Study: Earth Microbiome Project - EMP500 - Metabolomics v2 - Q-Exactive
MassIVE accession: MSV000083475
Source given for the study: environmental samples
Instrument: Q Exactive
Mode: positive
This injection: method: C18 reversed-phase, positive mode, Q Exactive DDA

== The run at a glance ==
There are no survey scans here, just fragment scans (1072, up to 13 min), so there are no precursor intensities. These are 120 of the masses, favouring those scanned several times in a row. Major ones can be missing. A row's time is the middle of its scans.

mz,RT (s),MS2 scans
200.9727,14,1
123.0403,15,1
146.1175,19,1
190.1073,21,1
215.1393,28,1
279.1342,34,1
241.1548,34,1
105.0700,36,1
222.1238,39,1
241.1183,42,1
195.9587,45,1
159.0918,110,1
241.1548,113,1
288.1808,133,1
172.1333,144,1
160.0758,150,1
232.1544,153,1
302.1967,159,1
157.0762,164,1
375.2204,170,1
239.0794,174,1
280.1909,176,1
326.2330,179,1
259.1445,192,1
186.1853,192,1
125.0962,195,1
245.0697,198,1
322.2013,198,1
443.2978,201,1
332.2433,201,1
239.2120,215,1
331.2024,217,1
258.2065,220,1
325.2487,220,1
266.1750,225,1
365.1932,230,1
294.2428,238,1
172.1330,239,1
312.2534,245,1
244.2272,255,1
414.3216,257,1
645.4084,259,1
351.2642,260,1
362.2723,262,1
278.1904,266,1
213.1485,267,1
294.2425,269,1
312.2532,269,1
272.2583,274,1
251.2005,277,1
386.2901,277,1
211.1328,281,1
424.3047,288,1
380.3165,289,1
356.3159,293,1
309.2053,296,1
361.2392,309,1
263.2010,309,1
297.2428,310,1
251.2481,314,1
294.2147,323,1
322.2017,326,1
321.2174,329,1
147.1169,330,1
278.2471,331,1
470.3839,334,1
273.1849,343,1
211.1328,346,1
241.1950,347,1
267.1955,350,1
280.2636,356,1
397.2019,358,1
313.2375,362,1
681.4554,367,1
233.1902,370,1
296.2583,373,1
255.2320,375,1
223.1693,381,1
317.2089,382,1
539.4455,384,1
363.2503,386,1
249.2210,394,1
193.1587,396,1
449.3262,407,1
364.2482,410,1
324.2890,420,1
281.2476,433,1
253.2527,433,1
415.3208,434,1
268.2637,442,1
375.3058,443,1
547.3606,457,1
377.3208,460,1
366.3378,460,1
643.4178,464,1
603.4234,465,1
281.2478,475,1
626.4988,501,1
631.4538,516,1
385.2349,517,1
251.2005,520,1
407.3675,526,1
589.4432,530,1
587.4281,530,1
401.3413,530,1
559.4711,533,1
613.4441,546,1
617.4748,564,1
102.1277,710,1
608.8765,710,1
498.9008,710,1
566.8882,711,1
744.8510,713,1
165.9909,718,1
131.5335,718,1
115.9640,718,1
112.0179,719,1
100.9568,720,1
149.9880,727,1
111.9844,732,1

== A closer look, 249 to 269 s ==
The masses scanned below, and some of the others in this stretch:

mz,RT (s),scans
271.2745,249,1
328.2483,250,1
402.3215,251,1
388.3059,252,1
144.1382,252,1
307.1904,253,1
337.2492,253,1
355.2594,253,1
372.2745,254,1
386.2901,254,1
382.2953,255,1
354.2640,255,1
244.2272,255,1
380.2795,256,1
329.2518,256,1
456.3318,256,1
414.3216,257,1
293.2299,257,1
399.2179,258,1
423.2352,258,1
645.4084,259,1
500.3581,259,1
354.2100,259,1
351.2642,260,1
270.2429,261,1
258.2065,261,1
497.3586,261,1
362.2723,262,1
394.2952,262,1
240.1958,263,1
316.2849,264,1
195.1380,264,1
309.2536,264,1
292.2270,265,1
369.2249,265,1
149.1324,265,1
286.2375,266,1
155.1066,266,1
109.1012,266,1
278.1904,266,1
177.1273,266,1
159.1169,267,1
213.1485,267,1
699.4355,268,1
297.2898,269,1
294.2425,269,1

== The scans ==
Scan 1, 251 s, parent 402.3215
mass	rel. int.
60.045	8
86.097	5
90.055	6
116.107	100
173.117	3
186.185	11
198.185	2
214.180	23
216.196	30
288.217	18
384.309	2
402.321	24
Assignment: Ion formula probably C22H44NO5+. This ion alone may not settle the call. Confidence 0.84.
Peak assignments: 186.185 C11H24NO+; 214.180 C12H24NO2+; 216.196 C12H26NO2+; 288.217 C15H30NO4+; 402.321 C22H44NO5+ precursor

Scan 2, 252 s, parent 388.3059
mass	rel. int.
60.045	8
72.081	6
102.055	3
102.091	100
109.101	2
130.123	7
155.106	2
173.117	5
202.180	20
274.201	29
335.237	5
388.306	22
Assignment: Tentatively the lipid CAR 14:0;O (C21H41NO5, [M+H]+). A better scan would help confirm this. Confidence 0.69.
Peak assignments: 60.045 C2H6NO+; 72.081 C4H10N+; 102.091 C5H12NO+; 130.123 C7H16NO+; 173.117 C9H17O3+; 202.180 C11H24NO2+; 274.201 C14H28NO4+; 388.306 C21H42NO5+ precursor

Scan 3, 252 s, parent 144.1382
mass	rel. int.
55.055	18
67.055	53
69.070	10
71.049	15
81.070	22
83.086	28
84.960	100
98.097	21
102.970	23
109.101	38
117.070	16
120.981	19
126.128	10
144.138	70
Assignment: Ion formula C8H18NO+; adduct and structure open. Confidence 1.00.
Peak assignments: 55.055 C4H7+ (C4H11NO lost); 67.055 C5H7+; 69.070 C5H9+ (C3H9NO lost); 71.049 C4H7O+ (C4H11N lost); 81.070 C6H9+; 83.086 C6H11+ (C2H7NO lost); 98.097 C6H12N+ (C2H6O lost); 109.101 C8H13+ (H2O + NH3 lost); 126.128 C8H16N+ (H2O lost); 144.138 C8H18NO+ precursor
Ranked candidates for C8H17NO [M+H]+: 8-aminooctanal, NCCCCCCCC=O, p=0.13; 3-aminooct-4-en-1-ol, CCCC=CC(N)CCO, p=0.05; not listed, p=0.82

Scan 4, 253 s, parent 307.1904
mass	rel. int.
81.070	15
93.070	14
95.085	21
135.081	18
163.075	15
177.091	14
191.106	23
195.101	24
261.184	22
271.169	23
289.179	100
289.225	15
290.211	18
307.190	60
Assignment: Tentatively the lipid FA 18:5;O2 (C18H26O4, [M+H]+). Confidence 0.55.
Peak assignments: 81.070 C6H9+; 93.070 C7H9+; 95.085 C7H11+; 135.081 C9H11O+; 163.075 C10H11O2+; 177.091 C11H13O2+; 191.106 C12H15O2+; 195.101 C11H15O3+; 261.184 C17H25O2+ (CH2O2 lost); 271.169 C18H23O2+ (2 H2O lost); 289.179 C18H25O3+ (H2O lost); 307.190 C18H27O4+ precursor

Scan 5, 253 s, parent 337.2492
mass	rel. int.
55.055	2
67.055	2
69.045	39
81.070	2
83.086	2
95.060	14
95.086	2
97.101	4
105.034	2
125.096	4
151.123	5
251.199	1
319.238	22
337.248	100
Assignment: Likely formula C19H32N2O3 ([M+H]+, ion C19H33N2O3+). Confidence 0.72.
Peak assignments: 55.055 C4H7+; 67.055 C5H7+; 69.045 C3H5N2+; 81.070 C6H9+; 83.086 C6H11+; 95.060 C5H7N2+; 95.086 C7H11+; 97.101 C7H13+; 105.034 C7H5O+; 125.096 C8H13O+; 151.123 C9H15N2+; 319.238 C19H31N2O2+ (H2O lost); 337.248 C19H33N2O3+ precursor

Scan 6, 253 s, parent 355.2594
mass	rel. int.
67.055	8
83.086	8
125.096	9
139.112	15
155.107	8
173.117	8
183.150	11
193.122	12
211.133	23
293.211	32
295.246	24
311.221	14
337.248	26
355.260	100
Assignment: Ion formula probably C19H35N2O4+. This ion alone may not settle the call. Confidence 0.75.
Peak assignments: 67.055 C5H7+; 83.086 C6H11+; 125.096 C8H13O+; 139.112 C9H15O+; 155.107 C9H15O2+; 173.117 C9H17O3+; 183.150 C10H19N2O+; 193.122 C12H17O2+; 211.133 C12H19O3+; 293.211 C18H29O3+ (CH6N2O lost); 311.221 C18H31O4+ (CH4N2 lost); 337.248 C19H33N2O3+ (H2O lost); 355.260 C19H35N2O4+ precursor

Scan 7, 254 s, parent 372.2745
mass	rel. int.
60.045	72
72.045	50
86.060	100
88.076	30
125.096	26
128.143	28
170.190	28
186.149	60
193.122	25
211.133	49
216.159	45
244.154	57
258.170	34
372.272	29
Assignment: Likely formula C20H37NO5 ([M+H]+, ion C20H38NO5+). Confidence 0.82.
Peak assignments: 60.045 C2H6NO+; 72.045 C3H6NO+; 86.060 C4H8NO+; 88.076 C4H10NO+; 125.096 C8H13O+; 128.143 C8H18N+; 170.190 C11H24N+; 186.149 C10H20NO2+; 193.122 C12H17O2+; 211.133 C12H19O3+; 216.159 C11H22NO3+; 244.154 C12H22NO4+; 258.170 C13H24NO4+; 372.272 C20H38NO5+ precursor

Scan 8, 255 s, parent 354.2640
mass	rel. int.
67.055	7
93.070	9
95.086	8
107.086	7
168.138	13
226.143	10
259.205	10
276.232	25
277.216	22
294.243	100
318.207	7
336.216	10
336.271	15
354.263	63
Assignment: Ion formula C20H36NO4+; adduct and structure open. Confidence 1.00.
Peak assignments: 67.055 C5H7+; 93.070 C7H9+; 95.086 C7H11+; 107.086 C8H11+; 168.138 C10H18NO+; 226.143 C12H20NO3+; 259.205 C18H27O+; 276.232 C18H30NO+ (C2H6O3 lost); 277.216 C18H29O2+ (C2H7NO2 lost); 294.243 C18H32NO2+ (C2H4O2 lost); 354.263 C20H36NO4+ precursor

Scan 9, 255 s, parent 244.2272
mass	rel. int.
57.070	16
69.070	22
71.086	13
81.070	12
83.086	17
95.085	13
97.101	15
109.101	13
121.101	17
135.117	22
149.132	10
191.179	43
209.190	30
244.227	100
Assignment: Ion formula C14H30NO2+; adduct and structure open. Confidence 1.00. Class: Fatty Acyls.
Peak assignments: 57.070 C4H9+; 69.070 C5H9+; 71.086 C5H11+; 81.070 C6H9+; 83.086 C6H11+; 95.085 C7H11+; 97.101 C7H13+; 109.101 C8H13+; 149.132 C11H17+; 191.179 C14H23+ (2 H2O + NH3 lost); 209.190 C14H25O+ (H2O + NH3 lost); 244.227 C14H30NO2+ precursor

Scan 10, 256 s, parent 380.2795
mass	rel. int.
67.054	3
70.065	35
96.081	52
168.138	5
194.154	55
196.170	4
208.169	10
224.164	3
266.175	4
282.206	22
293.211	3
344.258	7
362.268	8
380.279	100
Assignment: Ion formula probably C22H38NO4+. Confidence 0.87.
Peak assignments: 67.054 C5H7+; 70.065 C4H8N+; 96.081 C6H10N+; 168.138 C10H18NO+; 194.154 C12H20NO+; 196.170 C12H22NO+; 208.169 C13H22NO+; 224.164 C13H22NO2+; 266.175 C15H24NO3+; 282.206 C16H28NO3+ (C6H10O lost); 293.211 C18H29O3+ (C4H9NO lost); 344.258 C22H34NO2+ (2 H2O lost); 380.279 C22H38NO4+ precursor

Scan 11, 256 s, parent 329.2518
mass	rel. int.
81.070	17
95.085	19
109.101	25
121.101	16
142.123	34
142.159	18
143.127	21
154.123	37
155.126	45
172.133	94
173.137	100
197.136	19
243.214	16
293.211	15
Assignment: Ion formula probably C18H34NO4+. The selected precursor is its M+1 isotope peak. Confidence 0.52.

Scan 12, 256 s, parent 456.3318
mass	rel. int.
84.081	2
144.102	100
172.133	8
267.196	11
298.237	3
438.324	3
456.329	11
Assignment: Ion formula probably C25H46NO6+. Confidence 0.86.
Peak assignments: 144.102 C7H14NO2+; 172.133 C9H18NO2+; 267.196 C16H27O3+; 456.329 C25H46NO6+ precursor

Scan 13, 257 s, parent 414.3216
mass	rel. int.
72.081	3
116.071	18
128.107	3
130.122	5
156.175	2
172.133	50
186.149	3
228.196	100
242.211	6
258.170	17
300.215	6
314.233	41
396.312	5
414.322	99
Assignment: Ion formula C23H44NO5+; adduct and structure open. Confidence 0.93.
Peak assignments: 116.071 C5H10NO2+; 130.122 C7H16NO+; 172.133 C9H18NO2+; 228.196 C13H26NO2+; 242.211 C14H28NO2+; 258.170 C13H24NO4+; 314.233 C17H32NO4+; 396.312 C23H42NO4+ (H2O lost); 414.322 C23H44NO5+ precursor

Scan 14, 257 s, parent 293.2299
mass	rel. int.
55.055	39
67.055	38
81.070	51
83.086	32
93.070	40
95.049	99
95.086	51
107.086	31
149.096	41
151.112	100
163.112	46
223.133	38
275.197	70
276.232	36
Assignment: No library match. No formula scored well. Fragments with one fitting formula: 107.086 C8H11+, 95.086 C7H11+, 93.070 C7H9+, 83.086 C6H11+, 81.070 C6H9+, 67.055 C5H7+.

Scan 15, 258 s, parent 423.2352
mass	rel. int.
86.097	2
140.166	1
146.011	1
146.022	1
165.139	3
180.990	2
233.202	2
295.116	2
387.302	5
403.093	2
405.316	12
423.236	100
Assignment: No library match. No formula scored well. Fragments with one fitting formula: 165.139 C10H17N2+, 86.097 C5H12N+.

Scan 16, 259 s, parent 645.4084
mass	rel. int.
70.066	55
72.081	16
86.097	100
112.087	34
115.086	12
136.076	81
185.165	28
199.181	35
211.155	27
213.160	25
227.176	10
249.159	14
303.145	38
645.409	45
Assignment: Likely formula C32H52N8O6 ([M+H]+, ion C32H53N8O6+). Confidence 0.99.
Peak assignments: 70.066 C4H8N+; 72.081 C4H10N+; 86.097 C5H12N+; 112.087 C5H10N3+; 115.086 C5H11N2O+; 136.076 C8H10NO+; 185.165 C10H21N2O+; 199.181 C11H23N2O+; 211.155 C10H19N4O+; 213.160 C11H21N2O2+; 227.176 C12H23N2O2+; 249.159 C14H21N2O2+; 303.145 C15H19N4O3+; 645.409 C32H53N8O6+ precursor

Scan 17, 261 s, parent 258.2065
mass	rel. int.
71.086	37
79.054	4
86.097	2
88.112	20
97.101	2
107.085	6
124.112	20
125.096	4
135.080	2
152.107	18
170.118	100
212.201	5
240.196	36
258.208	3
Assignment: Likely formula C14H27NO3 ([M+H]+, ion C14H28NO3+). Confidence 0.96. Class: Fatty Acyls.
Peak assignments: 71.086 C5H11+; 88.112 C5H14N+; 107.085 C8H11+; 124.112 C8H14N+; 170.118 C9H16NO2+ (C5H12O lost); 212.201 C13H26NO+ (CH2O2 lost); 240.196 C14H26NO2+ (H2O lost); 258.208 C14H28NO3+ precursor
Ranked candidates for C14H27NO3 [M+H]+: 9-oxo-9-(pentylamino)nonanoic acid, CCCCCNC(=O)CCCCCCCC(=O)O, p=0.26; CCC(C)CNC(=O)CCCCCCCC(=O)O (in silico), p=0.07; not listed, p=0.67

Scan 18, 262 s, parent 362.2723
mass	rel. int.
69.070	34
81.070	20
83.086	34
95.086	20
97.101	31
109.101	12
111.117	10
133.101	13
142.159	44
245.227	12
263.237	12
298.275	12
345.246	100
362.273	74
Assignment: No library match. Ranked ion formulas (unconfirmed): C19H40NO3S+, score 0.84. The first would be C19H39NO3S as [M+H]+. Assuming C19H40NO3S+: peaks explained: 345.246 C19H37O3S+, 298.275 C18H36NO2+, 263.237 C18H31O+, 245.227 C18H29+, 142.159 C9H20N+, 133.101 C10H13+, 111.117 C8H15+, 109.101 C8H13+, 97.101 C7H13+, 95.086 C7H11+, 83.086 C6H11+, 81.070 C6H9+, 69.070 C5H9+. Mass differences fit NH3 to 345.246.

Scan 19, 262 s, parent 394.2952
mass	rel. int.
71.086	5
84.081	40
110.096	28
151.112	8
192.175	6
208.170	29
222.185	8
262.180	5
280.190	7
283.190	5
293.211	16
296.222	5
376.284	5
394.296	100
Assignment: Ion formula probably C23H40NO4+. Confidence 0.70.
Peak assignments: 71.086 C5H11+; 84.081 C5H10N+; 110.096 C7H12N+; 151.112 C10H15O+; 192.175 C13H22N+; 208.170 C13H22NO+; 222.185 C14H24NO+; 262.180 C16H24NO2+; 280.190 C16H26NO3+; 283.190 C16H27O4+; 293.211 C18H29O3+; 296.222 C17H30NO3+ (C6H10O lost); 376.284 C23H38NO3+ (H2O lost); 394.296 C23H40NO4+ precursor

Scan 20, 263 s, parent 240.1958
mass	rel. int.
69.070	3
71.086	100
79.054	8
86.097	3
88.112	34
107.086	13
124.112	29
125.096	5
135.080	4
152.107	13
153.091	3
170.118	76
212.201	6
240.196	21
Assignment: Comes out with scan 17, and together they fit one molecule, C14H27NO3, as [M+H]+ there and [M+H-H2O]+ here. That would make the ion C14H26NO2+.
Peak assignments: 71.086 C5H11+; 79.054 C6H7+; 88.112 C5H14N+; 107.086 C8H11+; 124.112 C8H14N+; 125.096 C8H13O+; 152.107 C9H14NO+ (C5H12O lost); 170.118 C9H16NO2+ (C5H10 lost); 212.201 C13H26NO+ (CO lost); 240.196 C14H26NO2+ precursor

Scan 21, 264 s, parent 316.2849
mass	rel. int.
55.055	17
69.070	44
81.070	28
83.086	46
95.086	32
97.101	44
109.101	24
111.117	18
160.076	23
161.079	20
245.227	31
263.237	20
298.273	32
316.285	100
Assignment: Ion formula C18H38NO3+; adduct and structure open. Confidence 1.00.
Peak assignments: 55.055 C4H7+; 69.070 C5H9+; 81.070 C6H9+; 83.086 C6H11+; 95.086 C7H11+; 97.101 C7H13+; 109.101 C8H13+; 111.117 C8H15+; 245.227 C18H29+; 263.237 C18H31O+ (2 H2O + NH3 lost); 298.273 C18H36NO2+ (H2O lost); 316.285 C18H38NO3+ precursor

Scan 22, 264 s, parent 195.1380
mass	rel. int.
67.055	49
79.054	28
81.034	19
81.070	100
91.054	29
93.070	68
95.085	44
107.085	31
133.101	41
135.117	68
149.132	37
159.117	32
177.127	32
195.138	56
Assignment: Ion formula C12H19O2+; adduct and structure open. Confidence 1.00.
Peak assignments: 67.055 C5H7+; 79.054 C6H7+; 81.034 C5H5O+; 81.070 C6H9+; 91.054 C7H7+; 93.070 C7H9+; 95.085 C7H11+; 107.085 C8H11+ (C4H8O2 lost); 133.101 C10H13+ (C2H6O2 lost); 135.117 C10H15+ (C2H4O2 lost); 149.132 C11H17+ (CH2O2 lost); 159.117 C12H15+ (2 H2O lost); 177.127 C12H17O+ (H2O lost); 195.138 C12H19O2+ precursor

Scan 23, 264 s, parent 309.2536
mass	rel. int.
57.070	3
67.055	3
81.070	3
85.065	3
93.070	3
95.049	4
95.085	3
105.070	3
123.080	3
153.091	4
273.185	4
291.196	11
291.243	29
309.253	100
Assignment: Ion formula probably C18H33N2O2+. Confidence 0.65.
Peak assignments: 57.070 C4H9+; 67.055 C5H7+; 81.070 C6H9+; 85.065 C5H9O+; 93.070 C7H9+; 95.049 C6H7O+; 95.085 C7H11+; 105.070 C8H9+; 123.080 C8H11O+; 153.091 C9H13O2+; 291.243 C18H31N2O+ (H2O lost); 309.253 C18H33N2O2+ precursor

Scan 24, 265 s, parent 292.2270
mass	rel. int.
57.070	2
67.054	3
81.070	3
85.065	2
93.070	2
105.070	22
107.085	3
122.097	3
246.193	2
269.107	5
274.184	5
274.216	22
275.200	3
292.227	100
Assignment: Likely formula C18H29NO2 ([M+H]+, ion C18H30NO2+). Confidence 0.82.
Peak assignments: 57.070 C4H9+; 67.054 C5H7+; 81.070 C6H9+; 85.065 C5H9O+; 93.070 C7H9+; 105.070 C8H9+; 107.085 C8H11+; 122.097 C8H12N+; 274.216 C18H28NO+ (H2O lost); 275.200 C18H27O2+ (NH3 lost); 292.227 C18H30NO2+ precursor

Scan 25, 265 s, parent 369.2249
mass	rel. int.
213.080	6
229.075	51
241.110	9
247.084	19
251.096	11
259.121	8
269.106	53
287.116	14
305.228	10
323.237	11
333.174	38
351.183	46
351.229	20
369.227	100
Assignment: Ion formula probably C18H34NaO6+. The call may need more than this one scan. Some main peaks are unassigned, so the spectrum may be mixed.

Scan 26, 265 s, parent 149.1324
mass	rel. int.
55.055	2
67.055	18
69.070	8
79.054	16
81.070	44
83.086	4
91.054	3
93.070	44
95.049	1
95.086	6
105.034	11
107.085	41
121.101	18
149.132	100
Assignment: Ion formula C11H17+; adduct and structure open. Confidence 1.00.
Peak assignments: 55.055 C4H7+ (C7H10 lost); 67.055 C5H7+ (C6H10 lost); 69.070 C5H9+ (C6H8 lost); 79.054 C6H7+ (C5H10 lost); 81.070 C6H9+ (C5H8 lost); 83.086 C6H11+ (C5H6 lost); 91.054 C7H7+ (C4H10 lost); 93.070 C7H9+ (C4H8 lost); 95.086 C7H11+ (C4H6 lost); 107.085 C8H11+ (C3H6 lost); 149.132 C11H17+ precursor

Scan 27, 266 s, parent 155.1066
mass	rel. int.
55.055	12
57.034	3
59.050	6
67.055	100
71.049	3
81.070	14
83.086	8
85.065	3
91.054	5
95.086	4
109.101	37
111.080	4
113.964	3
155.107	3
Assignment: Ion formula C9H15O2+; adduct and structure open. Confidence 1.00.
Peak assignments: 55.055 C4H7+; 59.050 C3H7O+ (C6H8O lost); 67.055 C5H7+ (C4H8O2 lost); 81.070 C6H9+ (C3H6O2 lost); 83.086 C6H11+ (C3H4O2 lost); 91.054 C7H7+; 109.101 C8H13+ (CH2O2 lost); 155.107 C9H15O2+ precursor

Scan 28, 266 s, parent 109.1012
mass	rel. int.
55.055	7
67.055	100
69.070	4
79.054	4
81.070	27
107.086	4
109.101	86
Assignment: Ion formula C8H13+; adduct and structure open. Confidence 1.00.
Peak assignments: 55.055 C4H7+ (C4H6 lost); 67.055 C5H7+ (C3H6 lost); 79.054 C6H7+ (C2H6 lost); 81.070 C6H9+ (C2H4 lost); 109.101 C8H13+ precursor

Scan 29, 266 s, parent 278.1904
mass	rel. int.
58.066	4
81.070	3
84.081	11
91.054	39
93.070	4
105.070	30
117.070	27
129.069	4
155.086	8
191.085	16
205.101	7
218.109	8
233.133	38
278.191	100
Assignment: Putatively Amitriptyline (C20H23N, [M+H]+): c1ccc2c(c1)C(=CCCN(C)C)c1ccccc1CC2.
Peak assignments: 58.066 C3H8N+ dimethyliminium; 84.081 C5H10N+; 91.054 C7H7+ benzyl/tropylium; 105.070 C8H9+; 117.070 C9H9+; 129.069 C10H9+; 155.086 C12H11+; 191.085 C15H11+ (C5H13N lost); 205.101 C16H13+ (C4H11N lost); 218.109 C17H14+•; 233.133 C18H17+ (C2H7N lost); 278.191 C20H24N+ precursor

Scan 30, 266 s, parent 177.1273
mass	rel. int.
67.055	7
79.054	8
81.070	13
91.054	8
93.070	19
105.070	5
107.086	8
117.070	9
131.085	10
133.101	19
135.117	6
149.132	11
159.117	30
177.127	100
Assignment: Ion formula C12H17O+; adduct and structure open. Confidence 1.00.
Peak assignments: 67.055 C5H7+; 79.054 C6H7+ (C6H10O lost); 81.070 C6H9+ (C6H8O lost); 91.054 C7H7+ (C5H10O lost); 93.070 C7H9+ (C5H8O lost); 105.070 C8H9+ (C4H8O lost); 107.086 C8H11+ (C4H6O lost); 117.070 C9H9+ (C3H8O lost); 131.085 C10H11+ (C2H6O lost); 133.101 C10H13+ (C2H4O lost); 135.117 C10H15+ (C2H2O lost); 149.132 C11H17+ (CO lost); 159.117 C12H15+ (H2O lost); 177.127 C12H17O+ precursor

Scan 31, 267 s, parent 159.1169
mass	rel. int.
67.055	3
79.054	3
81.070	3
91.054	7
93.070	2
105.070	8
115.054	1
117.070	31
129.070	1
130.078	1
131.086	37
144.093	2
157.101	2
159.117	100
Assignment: Ion formula C12H15+; adduct and structure open. Confidence 1.00.
Peak assignments: 67.055 C5H7+ (C7H8 lost); 79.054 C6H7+ (C6H8 lost); 81.070 C6H9+ (C6H6 lost); 91.054 C7H7+ (C5H8 lost); 93.070 C7H9+ (C5H6 lost); 105.070 C8H9+ (C4H6 lost); 117.070 C9H9+ (C3H6 lost); 131.086 C10H11+ (C2H4 lost); 159.117 C12H15+ precursor

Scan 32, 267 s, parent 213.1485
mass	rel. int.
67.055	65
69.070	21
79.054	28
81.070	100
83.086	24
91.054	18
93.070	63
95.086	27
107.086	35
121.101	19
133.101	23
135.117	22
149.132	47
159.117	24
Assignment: Ion formula C12H21O3+; adduct and structure open. Confidence 1.00.
Peak assignments: 67.055 C5H7+; 69.070 C5H9+; 79.054 C6H7+; 81.070 C6H9+; 83.086 C6H11+; 91.054 C7H7+; 93.070 C7H9+; 95.086 C7H11+; 107.086 C8H11+; 133.101 C10H13+; 135.117 C10H15+ (C2H6O3 lost); 149.132 C11H17+ (CH2O2 + H2O lost); 159.117 C12H15+ (3 H2O lost)

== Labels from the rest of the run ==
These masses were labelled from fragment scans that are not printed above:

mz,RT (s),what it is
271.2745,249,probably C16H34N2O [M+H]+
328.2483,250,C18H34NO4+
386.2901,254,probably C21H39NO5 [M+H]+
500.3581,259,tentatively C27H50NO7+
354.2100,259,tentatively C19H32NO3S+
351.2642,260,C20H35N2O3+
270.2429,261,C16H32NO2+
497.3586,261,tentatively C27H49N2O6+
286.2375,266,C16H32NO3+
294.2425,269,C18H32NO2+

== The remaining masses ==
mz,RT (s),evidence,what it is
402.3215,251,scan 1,tentatively C22H44NO5+
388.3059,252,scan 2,"tentatively CAR 14:0;O, C21H41NO5 [M+H]+"
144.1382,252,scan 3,C8H18NO+
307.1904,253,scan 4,"tentatively FA 18:5;O2, C18H26O4 [M+H]+"
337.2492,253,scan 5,probably C19H32N2O3 [M+H]+
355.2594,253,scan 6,tentatively C19H35N2O4+
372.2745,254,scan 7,probably C20H37NO5 [M+H]+
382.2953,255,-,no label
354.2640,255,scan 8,C20H36NO4+
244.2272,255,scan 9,C14H30NO2+
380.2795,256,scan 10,tentatively C22H38NO4+
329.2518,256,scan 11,perhaps an isotope peak of C18H34NO4+
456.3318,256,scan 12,tentatively C25H46NO6+
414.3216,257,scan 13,C23H44NO5+
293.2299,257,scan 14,no label
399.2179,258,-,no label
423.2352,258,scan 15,no label
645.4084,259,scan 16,probably C32H52N8O6 [M+H]+
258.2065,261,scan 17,probably C14H27NO3 [M+H]+
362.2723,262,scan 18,no label
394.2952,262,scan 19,tentatively C23H40NO4+
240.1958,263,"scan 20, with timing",probably [M+H-H2O]+ of the molecule that gives 258.2065 (C14H27NO3)
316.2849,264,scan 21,C18H38NO3+
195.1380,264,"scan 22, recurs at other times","C12H19O2+ (perhaps background, or a peak's tail)"
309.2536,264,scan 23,tentatively C18H33N2O2+
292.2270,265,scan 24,probably C18H29NO2 [M+H]+
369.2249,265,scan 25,tentatively C18H34NaO6+ (the spectrum may be mixed)
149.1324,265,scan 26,C11H17+
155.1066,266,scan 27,C9H15O2+
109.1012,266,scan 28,C8H13+
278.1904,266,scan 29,"putatively Amitriptyline, C20H23N [M+H]+"
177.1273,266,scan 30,C12H17O+
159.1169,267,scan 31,C12H15+
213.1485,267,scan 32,C12H21O3+
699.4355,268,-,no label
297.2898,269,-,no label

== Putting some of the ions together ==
- At 261 s, 2 masses probably come from one molecule, C14H27NO3: 258.2065 [M+H]+ and 240.1958 [M+H-H2O]+.